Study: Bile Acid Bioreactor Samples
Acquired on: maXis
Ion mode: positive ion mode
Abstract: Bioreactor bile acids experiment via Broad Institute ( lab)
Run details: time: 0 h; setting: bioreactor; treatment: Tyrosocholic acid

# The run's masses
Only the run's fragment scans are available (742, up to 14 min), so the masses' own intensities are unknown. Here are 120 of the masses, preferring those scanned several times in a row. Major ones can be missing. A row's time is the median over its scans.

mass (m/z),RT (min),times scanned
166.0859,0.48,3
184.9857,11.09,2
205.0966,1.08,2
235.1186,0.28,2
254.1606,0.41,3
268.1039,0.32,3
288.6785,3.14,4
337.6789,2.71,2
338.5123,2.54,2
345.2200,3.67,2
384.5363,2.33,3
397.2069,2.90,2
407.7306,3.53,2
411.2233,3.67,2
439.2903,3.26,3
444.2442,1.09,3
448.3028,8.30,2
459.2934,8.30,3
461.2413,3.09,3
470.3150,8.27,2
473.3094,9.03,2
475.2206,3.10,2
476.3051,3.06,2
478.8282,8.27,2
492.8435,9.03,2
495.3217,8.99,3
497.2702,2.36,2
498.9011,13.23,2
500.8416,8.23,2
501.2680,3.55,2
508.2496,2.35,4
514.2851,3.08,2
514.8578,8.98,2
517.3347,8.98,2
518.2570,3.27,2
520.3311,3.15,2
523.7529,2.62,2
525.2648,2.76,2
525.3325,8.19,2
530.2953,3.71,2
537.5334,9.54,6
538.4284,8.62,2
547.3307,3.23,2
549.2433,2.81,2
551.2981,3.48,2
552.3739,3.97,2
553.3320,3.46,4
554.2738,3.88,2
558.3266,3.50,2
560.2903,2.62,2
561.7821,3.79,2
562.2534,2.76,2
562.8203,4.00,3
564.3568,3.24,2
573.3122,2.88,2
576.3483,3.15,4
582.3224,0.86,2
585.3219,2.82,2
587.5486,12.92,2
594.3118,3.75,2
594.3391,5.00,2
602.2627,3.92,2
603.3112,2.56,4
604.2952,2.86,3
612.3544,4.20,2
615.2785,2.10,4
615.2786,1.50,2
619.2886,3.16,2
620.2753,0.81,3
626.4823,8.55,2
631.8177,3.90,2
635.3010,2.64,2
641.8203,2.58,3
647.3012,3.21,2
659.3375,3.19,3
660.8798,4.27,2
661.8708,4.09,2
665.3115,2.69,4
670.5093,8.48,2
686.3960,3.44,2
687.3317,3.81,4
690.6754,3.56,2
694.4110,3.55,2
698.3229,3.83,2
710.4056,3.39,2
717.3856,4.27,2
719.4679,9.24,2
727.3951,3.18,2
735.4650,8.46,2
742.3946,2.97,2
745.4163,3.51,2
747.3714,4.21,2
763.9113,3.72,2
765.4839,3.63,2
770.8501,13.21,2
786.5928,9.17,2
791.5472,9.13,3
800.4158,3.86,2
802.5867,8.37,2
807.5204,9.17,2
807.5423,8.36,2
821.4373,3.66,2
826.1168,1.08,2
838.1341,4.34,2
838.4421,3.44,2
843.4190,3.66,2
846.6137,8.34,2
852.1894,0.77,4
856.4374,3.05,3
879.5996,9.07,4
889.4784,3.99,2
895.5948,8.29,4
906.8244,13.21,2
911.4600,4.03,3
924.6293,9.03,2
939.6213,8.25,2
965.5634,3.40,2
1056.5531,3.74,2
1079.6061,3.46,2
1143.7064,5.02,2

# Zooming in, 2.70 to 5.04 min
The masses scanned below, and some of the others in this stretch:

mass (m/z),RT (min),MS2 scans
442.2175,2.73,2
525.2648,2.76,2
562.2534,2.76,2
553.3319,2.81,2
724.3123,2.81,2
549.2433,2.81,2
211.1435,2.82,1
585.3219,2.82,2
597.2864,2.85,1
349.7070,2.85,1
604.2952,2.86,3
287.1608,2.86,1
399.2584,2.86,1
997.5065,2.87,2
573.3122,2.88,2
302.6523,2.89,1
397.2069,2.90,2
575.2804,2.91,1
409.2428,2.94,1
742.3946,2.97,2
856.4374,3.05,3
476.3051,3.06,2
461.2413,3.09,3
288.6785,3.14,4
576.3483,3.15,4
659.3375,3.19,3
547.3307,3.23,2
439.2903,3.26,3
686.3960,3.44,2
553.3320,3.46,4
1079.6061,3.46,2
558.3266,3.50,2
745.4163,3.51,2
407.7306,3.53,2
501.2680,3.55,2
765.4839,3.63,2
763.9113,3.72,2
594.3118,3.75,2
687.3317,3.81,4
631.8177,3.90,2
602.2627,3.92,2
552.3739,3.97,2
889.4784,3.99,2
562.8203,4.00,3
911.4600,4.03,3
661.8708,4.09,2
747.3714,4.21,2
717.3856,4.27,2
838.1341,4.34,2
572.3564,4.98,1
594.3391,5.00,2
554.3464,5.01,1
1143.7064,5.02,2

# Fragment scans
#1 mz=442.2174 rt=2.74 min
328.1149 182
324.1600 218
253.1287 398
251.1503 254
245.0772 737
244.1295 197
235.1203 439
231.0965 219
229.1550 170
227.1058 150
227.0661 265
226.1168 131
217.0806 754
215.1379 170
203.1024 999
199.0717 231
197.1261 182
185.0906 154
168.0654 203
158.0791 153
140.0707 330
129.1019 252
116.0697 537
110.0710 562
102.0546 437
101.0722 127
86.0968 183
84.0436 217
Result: Fragments with one fitting formula: 116.0697 C5H10NO2+, 102.0546 C4H8NO2+, 101.0722 C4H9N2O+, 86.0968 C5H12N+. Often a marker: 86.0968 (leucine or isoleucine immonium); isomers are possible. No confident formula. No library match.

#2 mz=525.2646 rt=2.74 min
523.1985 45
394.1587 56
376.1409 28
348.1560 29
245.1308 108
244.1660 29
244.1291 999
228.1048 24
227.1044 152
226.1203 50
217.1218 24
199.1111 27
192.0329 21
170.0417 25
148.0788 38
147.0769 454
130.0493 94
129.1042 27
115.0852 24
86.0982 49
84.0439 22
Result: Ion C23H37N6O8+, likely [M+H]+ of C23H36N6O8; structure open. Likely class: Polypeptides.
Possible structures for C23H36N6O8 [M+H]+ (probability): 6% CC(C)CC(NC(=O)CNC(=O)C1CCC(=O)N1)C(=O)N1CCCC1C(=O)NC(CCC(N)=O)C(=O)O (in silico); 4% CCC(C)C(NC(=O)CNC(=O)C1CCC(=O)N1)C(=O)N1CCCC1C(=O)NC(CCC(N)=O)C(=O)O (in silico); 90% other
Assigned peaks: 394.1587 = C18H24N3O7+; 244.1291 = C10H18N3O4+; 147.0769 = C5H11N2O3+; 130.0493 = C5H8NO3+; 86.0982 = C5H12N+

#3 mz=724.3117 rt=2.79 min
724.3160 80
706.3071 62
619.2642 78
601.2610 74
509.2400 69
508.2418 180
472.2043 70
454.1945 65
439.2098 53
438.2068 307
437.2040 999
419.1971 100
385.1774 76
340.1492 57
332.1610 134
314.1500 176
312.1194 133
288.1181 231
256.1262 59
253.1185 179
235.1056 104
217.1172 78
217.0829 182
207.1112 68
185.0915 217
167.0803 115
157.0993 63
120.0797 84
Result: Ion C31H46N7O13+, likely [M+H]+ of C31H45N7O13; structure open. Likely class: Polypeptides.
Possible structures for C31H45N7O13 [M+H]+ (probability): 16% CC(NC(=O)C(CCC(=O)O)NC(=O)C(N)CO)C(=O)N1CCCC1C(=O)NC(CO)C(=O)NC(Cc1ccccc1)C(=O)NC(CO)C(=O)O (in silico); 4% CC(NC(=O)C(CO)NC(=O)C(N)CCC(=O)O)C(=O)N1CCCC1C(=O)NC(CO)C(=O)NC(Cc1ccccc1)C(=O)NC(CO)C(=O)O (in silico); 80% other
Assigned peaks: 724.3160 = C31H46N7O13+ (precursor); 706.3071 = C31H44N7O12+ (loss of H2O); 619.2642 = C29H39N4O11+; 314.1500 = C17H20N3O3+; 185.0915 = C8H13N2O3+; 167.0803 = C8H11N2O2+; 157.0993 = C12H13+; 120.0797 = C8H10N+

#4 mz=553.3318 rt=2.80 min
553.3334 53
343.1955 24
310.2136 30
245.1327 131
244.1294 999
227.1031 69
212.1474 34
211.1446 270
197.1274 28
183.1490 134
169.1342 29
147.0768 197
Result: Tentatively CC(C)CC(N)C(=O)N1CCCC1C(=O)NC(C(=O)N1CCCC1C(=O)NC(CCC(N)=O)C(=O)O)C(C)C or a related isomer (C26H44N6O7, [M+H]+).
Assigned peaks: 553.3334 = C26H45N6O7+ (precursor); 244.1294 = C10H18N3O4+; 211.1446 = C11H19N2O2+; 183.1490 = C10H19N2O+; 147.0768 = C5H11N2O3+

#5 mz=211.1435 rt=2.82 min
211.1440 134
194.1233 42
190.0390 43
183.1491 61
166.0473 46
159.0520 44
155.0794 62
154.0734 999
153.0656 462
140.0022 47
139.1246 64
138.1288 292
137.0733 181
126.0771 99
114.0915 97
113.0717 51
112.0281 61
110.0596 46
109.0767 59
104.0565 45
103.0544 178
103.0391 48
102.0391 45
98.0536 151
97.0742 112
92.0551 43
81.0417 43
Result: Tentatively Cyclo(proline-leucine), CC(C)CC1NC(=O)C2CCCN2C1=O or a related isomer (C11H18N2O2, [M+H]+). Likely class: Carboxylic acids and derivatives.
Assigned peaks: 211.1440 = C11H19N2O2+ (precursor); 183.1491 = C10H19N2O+ (loss of CO); 153.0656 = C7H9N2O2+ (loss of C4H10); 139.1246 = C8H15N2+ (loss of C3H4O2); 138.1288 = C9H16N+ (loss of C2H3NO2); 114.0915 = C6H12NO+ (loss of C5H7NO); 113.0717 = C5H9N2O+ (loss of C6H10O); 110.0596 = C6H8NO+; 109.0767 = C6H9N2+; 103.0544 = C8H7+; 97.0742 = C5H9N2+

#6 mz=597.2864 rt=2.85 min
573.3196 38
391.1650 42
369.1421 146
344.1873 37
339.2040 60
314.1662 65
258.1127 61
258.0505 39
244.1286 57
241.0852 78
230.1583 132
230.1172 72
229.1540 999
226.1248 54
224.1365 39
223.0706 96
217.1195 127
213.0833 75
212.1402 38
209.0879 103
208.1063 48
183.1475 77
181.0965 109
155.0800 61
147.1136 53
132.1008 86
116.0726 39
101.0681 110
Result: Ion C26H41N6O10+, likely [M+H]+ of C26H40N6O10; structure open.
Assigned peaks: 369.1421 = C15H21N4O7+; 258.1127 = C15H16NO3+; 244.1286 = C10H18N3O4+; 230.1172 = C14H16NO2+; 229.1540 = C11H21N2O3+; 226.1248 = C15H16NO+; 213.0833 = C4H13N4O6+; 209.0879 = C5H13N4O5+; 181.0965 = C9H13N2O2+; 147.1136 = C6H15N2O2+; 132.1008 = C6H14NO2+

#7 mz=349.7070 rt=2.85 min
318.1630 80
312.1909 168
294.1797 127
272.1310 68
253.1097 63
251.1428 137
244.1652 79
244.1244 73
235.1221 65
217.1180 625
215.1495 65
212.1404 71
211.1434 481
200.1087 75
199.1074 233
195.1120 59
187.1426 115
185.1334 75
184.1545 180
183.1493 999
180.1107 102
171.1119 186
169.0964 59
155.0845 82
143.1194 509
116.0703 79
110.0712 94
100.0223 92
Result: Fragments with one fitting formula: 143.1194 C7H15N2O+, 116.0703 C5H10NO2+. No confident formula. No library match.

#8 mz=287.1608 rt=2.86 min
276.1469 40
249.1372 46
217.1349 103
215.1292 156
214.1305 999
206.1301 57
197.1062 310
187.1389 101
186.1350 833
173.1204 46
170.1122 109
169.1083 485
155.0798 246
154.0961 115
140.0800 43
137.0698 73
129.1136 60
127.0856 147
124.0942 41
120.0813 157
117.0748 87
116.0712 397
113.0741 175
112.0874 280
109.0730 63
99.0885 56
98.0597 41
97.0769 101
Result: Fragments with one fitting formula: 116.0712 C5H10NO2+, 97.0769 C5H9N2+. Ranked ion formulas (unconfirmed): C13H23N2O5+, score 0.26. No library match.

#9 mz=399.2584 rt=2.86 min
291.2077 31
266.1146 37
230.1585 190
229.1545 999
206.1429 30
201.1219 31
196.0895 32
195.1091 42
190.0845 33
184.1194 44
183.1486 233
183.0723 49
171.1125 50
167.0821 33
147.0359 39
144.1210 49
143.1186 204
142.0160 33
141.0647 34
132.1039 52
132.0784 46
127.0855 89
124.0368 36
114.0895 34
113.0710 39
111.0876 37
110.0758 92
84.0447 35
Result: Ion formula probably C19H35N4O5+.
Possible structures for C19H34N4O5 [M+H]+ (probability): 20% CCC(C)C(NC(=O)C1CCCN1C(=O)C(NC(=O)C(C)N)C(C)C)C(=O)O; 4% CCC(C)C(NC(=O)C1CCCN1C(=O)C(NC(=O)CN)C(C)CC)C(=O)O (in silico); 76% other
Assigned peaks: 229.1545 = C11H21N2O3+; 195.1091 = C5H15N4O4+; 183.1486 = C10H19N2O+; 171.1125 = C8H15N2O2+; 143.1186 = C7H15N2O+; 127.0855 = C6H11N2O+

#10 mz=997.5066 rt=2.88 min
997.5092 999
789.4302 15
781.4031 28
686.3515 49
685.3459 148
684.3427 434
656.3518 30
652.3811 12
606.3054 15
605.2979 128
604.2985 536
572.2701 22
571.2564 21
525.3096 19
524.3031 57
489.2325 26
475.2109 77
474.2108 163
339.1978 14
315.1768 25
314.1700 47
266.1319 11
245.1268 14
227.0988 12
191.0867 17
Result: Ion formula probably C46H69N12O13+.

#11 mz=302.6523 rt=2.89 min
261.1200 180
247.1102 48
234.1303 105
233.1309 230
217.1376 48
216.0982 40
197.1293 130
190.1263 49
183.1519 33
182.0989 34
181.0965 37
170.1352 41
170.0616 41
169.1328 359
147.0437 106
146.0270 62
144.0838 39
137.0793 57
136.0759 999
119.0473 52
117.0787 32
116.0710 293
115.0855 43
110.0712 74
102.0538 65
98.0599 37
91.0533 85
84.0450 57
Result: Fragments with one fitting formula: 102.0538 C4H8NO2+, 84.0450 C4H6NO+. No confident formula. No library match.

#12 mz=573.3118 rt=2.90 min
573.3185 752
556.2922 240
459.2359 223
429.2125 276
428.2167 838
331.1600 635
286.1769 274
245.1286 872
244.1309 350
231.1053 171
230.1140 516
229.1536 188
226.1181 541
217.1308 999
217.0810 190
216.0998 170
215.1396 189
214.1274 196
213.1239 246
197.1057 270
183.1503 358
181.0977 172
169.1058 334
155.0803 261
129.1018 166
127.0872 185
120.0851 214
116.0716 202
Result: Ion C27H41N8O6+, likely [M+H]+ of C27H40N8O6; structure open. Likely class: Polypeptides. This scan alone may not settle the call.
Assigned peaks: 573.3185 = C27H41N8O6+ (precursor); 556.2922 = C27H38N7O6+ (loss of NH3); 459.2359 = C22H31N6O5+; 429.2125 = C22H29N4O5+; 226.1181 = C10H16N3O3+; 215.1396 = C10H19N2O3+; 213.1239 = C10H17N2O3+; 197.1057 = C13H13N2+; 183.1503 = C10H19N2O+; 181.0977 = C9H13N2O2+; 129.1018 = C6H13N2O+; 127.0872 = C6H11N2O+; 116.0716 = C5H10NO2+

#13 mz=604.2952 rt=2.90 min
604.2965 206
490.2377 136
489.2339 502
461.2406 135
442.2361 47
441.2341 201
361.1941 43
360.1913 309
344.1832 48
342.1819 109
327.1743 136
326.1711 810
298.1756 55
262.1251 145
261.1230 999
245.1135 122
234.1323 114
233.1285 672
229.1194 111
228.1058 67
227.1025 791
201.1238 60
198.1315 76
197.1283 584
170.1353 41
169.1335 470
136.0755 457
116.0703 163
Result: Likely beta-casochemotide-1, CC(C)C(NC(=O)C1CCCN1C(=O)C(N)Cc1ccc(O)cc1)C(=O)NC(CCC(=O)O)C(=O)N1CCCC1C(=O)O or a close isomer (C29H41N5O9, [M+H]+). Likely class: Polypeptides.
Assigned peaks: 604.2965 = C29H42N5O9+ (precursor); 489.2339 = C24H33N4O7+; 342.1819 = C19H24N3O3+; 298.1756 = C14H24N3O4+; 261.1230 = C14H17N2O3+; 245.1135 = C10H17N2O5+; 233.1285 = C13H17N2O2+; 229.1194 = C10H17N2O4+; 227.1025 = C10H15N2O4+; 201.1238 = C9H17N2O3+; 197.1283 = C10H17N2O2+; 169.1335 = C9H17N2O+; 136.0755 = C8H10NO+; 116.0703 = C5H10NO2+

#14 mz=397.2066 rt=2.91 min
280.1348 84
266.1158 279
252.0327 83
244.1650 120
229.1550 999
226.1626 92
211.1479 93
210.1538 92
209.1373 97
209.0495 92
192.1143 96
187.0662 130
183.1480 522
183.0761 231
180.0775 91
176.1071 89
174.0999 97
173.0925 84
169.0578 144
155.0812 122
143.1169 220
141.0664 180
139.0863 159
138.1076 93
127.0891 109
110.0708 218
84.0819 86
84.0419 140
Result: Ion C18H29N4O6+, likely [M+H]+ of C18H28N4O6; structure open. This scan alone may not settle the call.
Assigned peaks: 244.1650 = C11H22N3O3+; 229.1550 = C11H21N2O3+; 211.1479 = C16H19+; 209.0495 = C4H9N4O6+; 183.1480 = C10H19N2O+; 183.0761 = C8H11N2O3+; 180.0775 = C8H10N3O2+; 176.1071 = C11H14NO+; 173.0925 = C7H13N2O3+; 155.0812 = C7H11N2O2+; 143.1169 = C7H15N2O+; 141.0664 = C6H9N2O2+; 139.0863 = C7H11N2O+; 110.0708 = C5H8N3+; 84.0819 = C5H10N+

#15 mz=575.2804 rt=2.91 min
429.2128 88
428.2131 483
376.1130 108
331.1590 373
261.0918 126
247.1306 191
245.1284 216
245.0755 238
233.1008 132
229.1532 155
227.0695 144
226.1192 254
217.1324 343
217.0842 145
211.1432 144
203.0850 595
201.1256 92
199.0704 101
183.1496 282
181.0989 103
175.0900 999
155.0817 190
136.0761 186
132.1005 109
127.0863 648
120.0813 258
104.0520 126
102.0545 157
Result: Ion C27H39N6O8+, likely [M+H]+ of C27H38N6O8; structure open.
Possible structures for C27H38N6O8 [M+H]+ (probability): 14% CC(NC(=O)CNC(=O)C1CCCN1C(=O)C1CCCN1C(=O)C(N)Cc1ccccc1)C(=O)NC(CO)C(=O)O (in silico); 7% NC(=O)CCC(NC(=O)C1CCCN1C(=O)C1CCCN1C(=O)C(N)Cc1ccccc1)C(=O)NC(CO)C(=O)O; 79% other
Assigned peaks: 376.1130 = C17H18N3O7+; 245.1284 = C14H17N2O2+; 229.1532 = C11H21N2O3+; 226.1192 = C10H16N3O3+; 217.1324 = C13H17N2O+; 211.1432 = C11H19N2O2+; 203.0850 = C16H11+; 183.1496 = C10H19N2O+; 155.0817 = C7H11N2O2+; 136.0761 = C8H10NO+; 127.0863 = C6H11N2O+; 120.0813 = C8H10N+; 102.0545 = C4H8NO2+

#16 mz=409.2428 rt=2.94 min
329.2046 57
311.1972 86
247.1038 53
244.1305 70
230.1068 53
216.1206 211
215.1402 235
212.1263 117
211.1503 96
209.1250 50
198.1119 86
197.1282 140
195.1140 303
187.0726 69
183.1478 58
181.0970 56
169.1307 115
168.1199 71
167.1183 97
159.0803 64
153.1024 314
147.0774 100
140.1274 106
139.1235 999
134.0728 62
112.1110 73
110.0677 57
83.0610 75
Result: Fragments with one fitting formula: 139.1235 C8H15N2+, 112.1110 C7H14N+, 83.0610 C4H7N2+. No confident formula. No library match.

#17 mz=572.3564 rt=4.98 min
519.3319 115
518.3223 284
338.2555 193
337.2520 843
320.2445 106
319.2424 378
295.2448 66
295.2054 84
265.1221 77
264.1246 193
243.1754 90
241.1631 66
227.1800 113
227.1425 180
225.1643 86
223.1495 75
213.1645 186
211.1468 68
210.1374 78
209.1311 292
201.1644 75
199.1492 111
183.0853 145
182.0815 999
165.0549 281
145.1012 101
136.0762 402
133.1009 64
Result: Neutral formula C33H49NO7 ([M+H]+); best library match Tyr-CA, SMILES C12CC(O)CCC1(C)C1CC(O)C3(C)C(C(C)CCC(=O)NC(Cc4ccc(O)cc4)C(=O)O)CCC3C1C(O)C2.
Assigned peaks: 519.3319 = C30H47O7+ (loss of C3H3N); 518.3223 = C33H44NO4+ (loss of 3 H2O); 337.2520 = C24H33O+; 319.2424 = C24H31+; 295.2448 = C22H31+; 295.2054 = C21H27O+; 264.1246 = C14H18NO4+ (*C(C)CCC(=O)NC(Cc1ccc(O)cc1)C(=O)O); 243.1754 = C17H23O+; 227.1800 = C17H23+; 227.1425 = C16H19O+; 225.1643 = C17H21+; 223.1495 = C17H19+; 213.1645 = C16H21+; 211.1468 = C16H19+; 209.1311 = C16H17+; 201.1644 = C15H21+; 199.1492 = C15H19+; 182.0815 = C9H12NO3+ (*NC(Cc1ccc(O)cc1)C(=O)O); 165.0549 = C9H9O3+ (*C(Cc1ccc(O)cc1)C(=O)O); 145.1012 = C11H13+; 136.0762 = C8H10NO+ tyrosine immonium; 133.1009 = C10H13+

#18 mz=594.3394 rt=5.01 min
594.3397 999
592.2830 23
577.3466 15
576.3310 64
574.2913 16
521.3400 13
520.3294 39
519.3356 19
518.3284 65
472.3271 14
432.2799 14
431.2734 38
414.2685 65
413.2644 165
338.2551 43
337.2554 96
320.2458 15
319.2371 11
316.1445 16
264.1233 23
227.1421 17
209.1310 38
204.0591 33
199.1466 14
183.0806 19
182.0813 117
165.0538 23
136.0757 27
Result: Appears at about the same time as scan 17, and together they fit one molecule, C33H49NO7, as [M+H]+ there and [M+Na]+ here. Tentative: Tyr-CA (C33H49NO7, [M+Na]+), C1(O)CCC2(C)C(C1)CC(O)C1C2CC(O)C2(C)C(C(C)CCC(=O)NC(Cc3ccc(O)cc3)C(=O)O)CCC12, or a close isomer.
Assigned peaks: 594.3397 = C33H49NNaO7+ (precursor); 576.3310 = C33H47NNaO6+ (loss of H2O); 519.3356 = C30H47O7+ (loss of C3H2NNa); 338.2551 = C16H36NO6+; 182.0813 = C9H12NO3+; 136.0757 = C8H10NO+

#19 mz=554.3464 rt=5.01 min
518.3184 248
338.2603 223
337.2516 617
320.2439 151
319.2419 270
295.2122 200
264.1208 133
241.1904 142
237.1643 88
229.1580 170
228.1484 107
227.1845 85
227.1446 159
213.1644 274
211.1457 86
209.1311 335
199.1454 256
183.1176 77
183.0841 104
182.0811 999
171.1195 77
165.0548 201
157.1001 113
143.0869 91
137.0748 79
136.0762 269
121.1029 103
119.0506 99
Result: Comes out with scan 17, and together they fit one molecule, C33H49NO7, as [M+H]+ there and [M+H-H2O]+ here. The ion is then C33H48NO6+.
Assigned peaks: 337.2516 = C24H33O+; 320.2439 = C16H34NO5+; 319.2419 = C24H31+; 295.2122 = C14H31O6+; 264.1208 = C14H18NO4+; 237.1643 = C18H21+; 229.1580 = C16H21O+; 227.1446 = C16H19O+; 213.1644 = C16H21+; 211.1457 = C16H19+; 209.1311 = C16H17+; 183.1176 = C14H15+; 182.0811 = C9H12NO3+; 165.0548 = C9H9O3+; 157.1001 = C12H13+; 143.0869 = C11H11+; 136.0762 = C8H10NO+; 121.1029 = C9H13+; 119.0506 = C8H7O+

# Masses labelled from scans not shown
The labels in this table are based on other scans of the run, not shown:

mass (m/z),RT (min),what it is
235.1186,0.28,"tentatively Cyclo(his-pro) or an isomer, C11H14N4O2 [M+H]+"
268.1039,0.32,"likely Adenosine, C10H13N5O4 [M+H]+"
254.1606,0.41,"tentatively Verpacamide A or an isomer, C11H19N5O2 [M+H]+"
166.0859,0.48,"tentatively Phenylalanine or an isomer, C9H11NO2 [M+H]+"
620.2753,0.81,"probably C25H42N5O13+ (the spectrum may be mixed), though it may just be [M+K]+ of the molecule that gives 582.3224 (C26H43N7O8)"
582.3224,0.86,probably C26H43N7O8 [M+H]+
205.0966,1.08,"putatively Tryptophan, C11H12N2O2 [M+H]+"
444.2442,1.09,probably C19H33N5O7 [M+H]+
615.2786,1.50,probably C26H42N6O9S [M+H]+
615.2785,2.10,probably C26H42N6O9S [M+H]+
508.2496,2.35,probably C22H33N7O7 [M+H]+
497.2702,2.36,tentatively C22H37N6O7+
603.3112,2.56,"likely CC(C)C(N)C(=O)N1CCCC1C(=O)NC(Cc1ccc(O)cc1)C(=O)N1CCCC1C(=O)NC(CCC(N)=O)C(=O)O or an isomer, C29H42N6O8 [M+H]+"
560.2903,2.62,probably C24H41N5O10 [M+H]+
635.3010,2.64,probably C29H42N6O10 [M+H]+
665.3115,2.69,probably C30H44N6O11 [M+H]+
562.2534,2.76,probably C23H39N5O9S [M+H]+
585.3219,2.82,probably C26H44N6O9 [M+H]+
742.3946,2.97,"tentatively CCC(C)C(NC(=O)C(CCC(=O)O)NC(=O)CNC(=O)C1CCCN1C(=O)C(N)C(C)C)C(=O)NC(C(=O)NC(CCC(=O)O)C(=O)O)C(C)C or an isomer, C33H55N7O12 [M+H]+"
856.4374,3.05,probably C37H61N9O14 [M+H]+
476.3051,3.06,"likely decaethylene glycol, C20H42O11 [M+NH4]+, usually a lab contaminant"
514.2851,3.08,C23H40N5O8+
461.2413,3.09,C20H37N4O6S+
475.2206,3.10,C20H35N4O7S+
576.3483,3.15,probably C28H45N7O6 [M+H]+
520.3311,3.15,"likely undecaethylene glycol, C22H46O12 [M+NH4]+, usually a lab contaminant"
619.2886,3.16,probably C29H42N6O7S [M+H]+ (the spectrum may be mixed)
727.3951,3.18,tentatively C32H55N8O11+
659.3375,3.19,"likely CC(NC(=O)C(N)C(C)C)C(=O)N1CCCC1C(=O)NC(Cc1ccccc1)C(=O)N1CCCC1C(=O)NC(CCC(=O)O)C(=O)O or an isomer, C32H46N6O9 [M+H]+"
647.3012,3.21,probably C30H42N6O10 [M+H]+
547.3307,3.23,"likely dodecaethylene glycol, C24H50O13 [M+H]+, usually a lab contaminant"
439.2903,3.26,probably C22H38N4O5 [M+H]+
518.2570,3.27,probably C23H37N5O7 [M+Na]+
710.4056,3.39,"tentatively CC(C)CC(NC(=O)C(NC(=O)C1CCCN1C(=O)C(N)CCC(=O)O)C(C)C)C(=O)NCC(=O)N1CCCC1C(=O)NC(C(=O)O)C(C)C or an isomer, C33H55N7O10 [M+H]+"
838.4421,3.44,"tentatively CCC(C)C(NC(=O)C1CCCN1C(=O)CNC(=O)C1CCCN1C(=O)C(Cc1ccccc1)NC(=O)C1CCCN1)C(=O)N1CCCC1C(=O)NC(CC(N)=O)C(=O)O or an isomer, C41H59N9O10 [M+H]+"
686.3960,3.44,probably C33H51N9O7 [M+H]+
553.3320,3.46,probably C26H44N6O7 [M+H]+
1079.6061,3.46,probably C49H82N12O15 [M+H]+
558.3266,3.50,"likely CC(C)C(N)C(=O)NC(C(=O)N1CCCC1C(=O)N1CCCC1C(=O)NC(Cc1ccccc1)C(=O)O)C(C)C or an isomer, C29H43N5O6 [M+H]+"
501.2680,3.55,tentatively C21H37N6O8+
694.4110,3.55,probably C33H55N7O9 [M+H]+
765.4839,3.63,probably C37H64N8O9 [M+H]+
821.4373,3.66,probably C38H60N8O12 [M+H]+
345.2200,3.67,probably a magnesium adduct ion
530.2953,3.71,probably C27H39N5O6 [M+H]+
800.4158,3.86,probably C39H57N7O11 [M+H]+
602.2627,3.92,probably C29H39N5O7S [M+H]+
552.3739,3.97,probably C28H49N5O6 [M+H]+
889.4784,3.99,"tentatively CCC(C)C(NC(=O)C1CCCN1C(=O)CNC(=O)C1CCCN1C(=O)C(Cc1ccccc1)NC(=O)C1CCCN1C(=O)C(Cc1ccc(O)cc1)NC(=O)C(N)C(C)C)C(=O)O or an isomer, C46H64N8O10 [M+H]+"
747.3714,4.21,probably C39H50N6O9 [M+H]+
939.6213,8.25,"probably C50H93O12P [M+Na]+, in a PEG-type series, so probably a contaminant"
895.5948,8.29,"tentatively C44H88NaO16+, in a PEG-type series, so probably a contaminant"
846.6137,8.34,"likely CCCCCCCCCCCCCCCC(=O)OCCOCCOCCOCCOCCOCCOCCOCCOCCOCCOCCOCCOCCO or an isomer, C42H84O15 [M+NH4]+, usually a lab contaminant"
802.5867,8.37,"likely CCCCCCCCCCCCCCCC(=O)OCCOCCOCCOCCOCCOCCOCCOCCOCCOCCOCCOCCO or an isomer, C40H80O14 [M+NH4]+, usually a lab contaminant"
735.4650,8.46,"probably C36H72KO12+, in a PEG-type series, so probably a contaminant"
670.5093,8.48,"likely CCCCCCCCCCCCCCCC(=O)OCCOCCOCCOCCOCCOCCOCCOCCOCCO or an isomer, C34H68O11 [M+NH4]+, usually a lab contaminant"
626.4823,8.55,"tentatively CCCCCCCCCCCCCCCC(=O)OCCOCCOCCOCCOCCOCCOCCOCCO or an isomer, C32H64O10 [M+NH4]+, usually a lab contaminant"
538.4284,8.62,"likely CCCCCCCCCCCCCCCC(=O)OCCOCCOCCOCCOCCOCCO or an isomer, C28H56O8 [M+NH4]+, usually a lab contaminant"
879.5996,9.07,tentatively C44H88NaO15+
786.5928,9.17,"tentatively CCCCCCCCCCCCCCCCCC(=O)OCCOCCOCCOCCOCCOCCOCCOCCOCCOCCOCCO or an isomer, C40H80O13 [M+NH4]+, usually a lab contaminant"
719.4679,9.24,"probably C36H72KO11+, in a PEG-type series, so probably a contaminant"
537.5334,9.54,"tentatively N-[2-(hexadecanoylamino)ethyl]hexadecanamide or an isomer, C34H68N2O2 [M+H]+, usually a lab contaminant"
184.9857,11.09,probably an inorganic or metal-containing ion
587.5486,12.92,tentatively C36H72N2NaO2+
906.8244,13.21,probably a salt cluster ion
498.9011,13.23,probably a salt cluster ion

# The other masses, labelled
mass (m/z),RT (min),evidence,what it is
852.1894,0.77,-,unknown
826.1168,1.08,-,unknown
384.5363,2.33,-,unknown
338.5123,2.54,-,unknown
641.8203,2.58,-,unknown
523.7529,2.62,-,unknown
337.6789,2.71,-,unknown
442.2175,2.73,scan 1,unknown
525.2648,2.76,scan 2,probably C23H36N6O8 [M+H]+
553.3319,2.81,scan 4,"tentatively CC(C)CC(N)C(=O)N1CCCC1C(=O)NC(C(=O)N1CCCC1C(=O)NC(CCC(N)=O)C(=O)O)C(C)C or an isomer, C26H44N6O7 [M+H]+"
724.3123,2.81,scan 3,probably C31H45N7O13 [M+H]+
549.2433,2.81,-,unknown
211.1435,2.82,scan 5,"tentatively Cyclo(proline-leucine) or an isomer, C11H18N2O2 [M+H]+"
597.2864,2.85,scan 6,probably C26H40N6O10 [M+H]+
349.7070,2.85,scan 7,unknown
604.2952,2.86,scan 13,"likely beta-casochemotide-1 or an isomer, C29H41N5O9 [M+H]+"
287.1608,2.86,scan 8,unknown
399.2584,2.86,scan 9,tentatively C19H35N4O5+
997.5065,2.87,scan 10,tentatively C46H69N12O13+
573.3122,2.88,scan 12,probably C27H40N8O6 [M+H]+
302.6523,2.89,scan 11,unknown
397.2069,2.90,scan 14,probably C18H28N4O6 [M+H]+
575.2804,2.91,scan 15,probably C27H38N6O8 [M+H]+
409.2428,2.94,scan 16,unknown
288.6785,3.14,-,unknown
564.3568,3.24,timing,"probably [M+NH4]+ of the molecule that gives 547.3307 (likely dodecaethylene glycol), usually a lab contaminant"
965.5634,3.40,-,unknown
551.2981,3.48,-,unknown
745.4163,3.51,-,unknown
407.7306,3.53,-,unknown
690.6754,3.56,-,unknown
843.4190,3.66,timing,probably [M+Na]+ of the molecule that gives 821.4373 (C38H60N8O12)
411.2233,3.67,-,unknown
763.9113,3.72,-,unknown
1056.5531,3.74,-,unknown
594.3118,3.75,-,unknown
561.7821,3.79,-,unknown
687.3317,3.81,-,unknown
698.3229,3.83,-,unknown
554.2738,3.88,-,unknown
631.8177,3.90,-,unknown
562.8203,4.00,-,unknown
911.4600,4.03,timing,probably [M+Na]+ of the molecule that gives 889.4784 (C46H64N8O10)
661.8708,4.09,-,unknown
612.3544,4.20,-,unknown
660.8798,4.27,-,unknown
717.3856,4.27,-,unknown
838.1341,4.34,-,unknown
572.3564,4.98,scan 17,"putatively Tyr-CA, C33H49NO7 [M+H]+"
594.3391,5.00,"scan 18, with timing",probably [M+Na]+ of the molecule that gives 572.3564 (putatively Tyr-CA)
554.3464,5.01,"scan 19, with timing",probably [M+H-H2O]+ of the molecule that gives 572.3564 (putatively Tyr-CA)
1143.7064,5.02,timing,probably [2M+H]+ of the molecule that gives 572.3564 (putatively Tyr-CA)
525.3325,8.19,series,"probably a PEG-type polymer or detergent, one of a series 44.026 Da apart in neutral mass"
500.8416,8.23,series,"probably a PEG-type polymer or detergent, one of a series 44.026 Da apart in neutral mass"
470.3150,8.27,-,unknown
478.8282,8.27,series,"probably a PEG-type polymer or detergent, one of a series 44.026 Da apart in neutral mass"
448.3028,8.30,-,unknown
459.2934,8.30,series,"probably a PEG-type polymer or detergent, one of a series 44.026 Da apart in neutral mass"
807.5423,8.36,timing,"probably [M+Na]+ of the molecule that gives 802.5867 (C40H80O14), usually a lab contaminant"
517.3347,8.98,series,"probably a PEG-type polymer or detergent, one of a series 44.026 Da apart in neutral mass"
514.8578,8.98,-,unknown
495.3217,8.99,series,"probably a PEG-type polymer or detergent, one of a series 44.026 Da apart in neutral mass"
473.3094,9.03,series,"probably a PEG-type polymer or detergent, one of a series 44.026 Da apart in neutral mass"
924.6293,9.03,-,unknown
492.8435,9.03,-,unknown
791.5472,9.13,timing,"probably [M+Na]+ of the molecule that gives 786.5928 (C40H80O13), usually a lab contaminant"
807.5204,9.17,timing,"probably [M+K]+ of the molecule that gives 786.5928 (C40H80O13), usually a lab contaminant"
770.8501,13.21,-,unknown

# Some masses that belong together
- At 3.23 min, 2 masses probably come from one molecule, likely dodecaethylene glycol (C24H50O13), usually a lab contaminant: 547.3307 [M+H]+ and 564.3568 [M+NH4]+.
- At 3.66 min, 2 masses probably come from one molecule, C38H60N8O12: 821.4373 [M+H]+ and 843.4190 [M+Na]+.
- At 3.99 min, 2 masses probably come from one molecule, tentatively CCC(C)C(NC(=O)C1CCCN1C(=O)CNC(=O)C1CCCN1C(=O)C(Cc1ccccc1)NC(=O)C1CCCN1C(=O)C(Cc1ccc(O)cc1)NC(=O)C(N)C(C)C)C(=O)O or an isomer (C46H64N8O10): 889.4784 [M+H]+ and 911.4600 [M+Na]+.
- At 4.98 min, 4 masses probably come from one molecule, putatively Tyr-CA (C33H49NO7): 572.3564 [M+H]+, 594.3391 [M+Na]+, 554.3464 [M+H-H2O]+ and 1143.7064 [2M+H]+.
- At 8.37 min, 2 masses probably come from one molecule, likely CCCCCCCCCCCCCCCC(=O)OCCOCCOCCOCCOCCOCCOCCOCCOCCOCCOCCOCCO or an isomer (C40H80O14), usually a lab contaminant: 802.5867 [M+NH4]+ and 807.5423 [M+Na]+.
- At 9.17 min, 3 masses probably come from one molecule, tentatively CCCCCCCCCCCCCCCCCC(=O)OCCOCCOCCOCCOCCOCCOCCOCCOCCOCCOCCO or an isomer (C40H80O13), usually a lab contaminant: 786.5928 [M+NH4]+, 791.5472 [M+Na]+ and 807.5204 [M+K]+.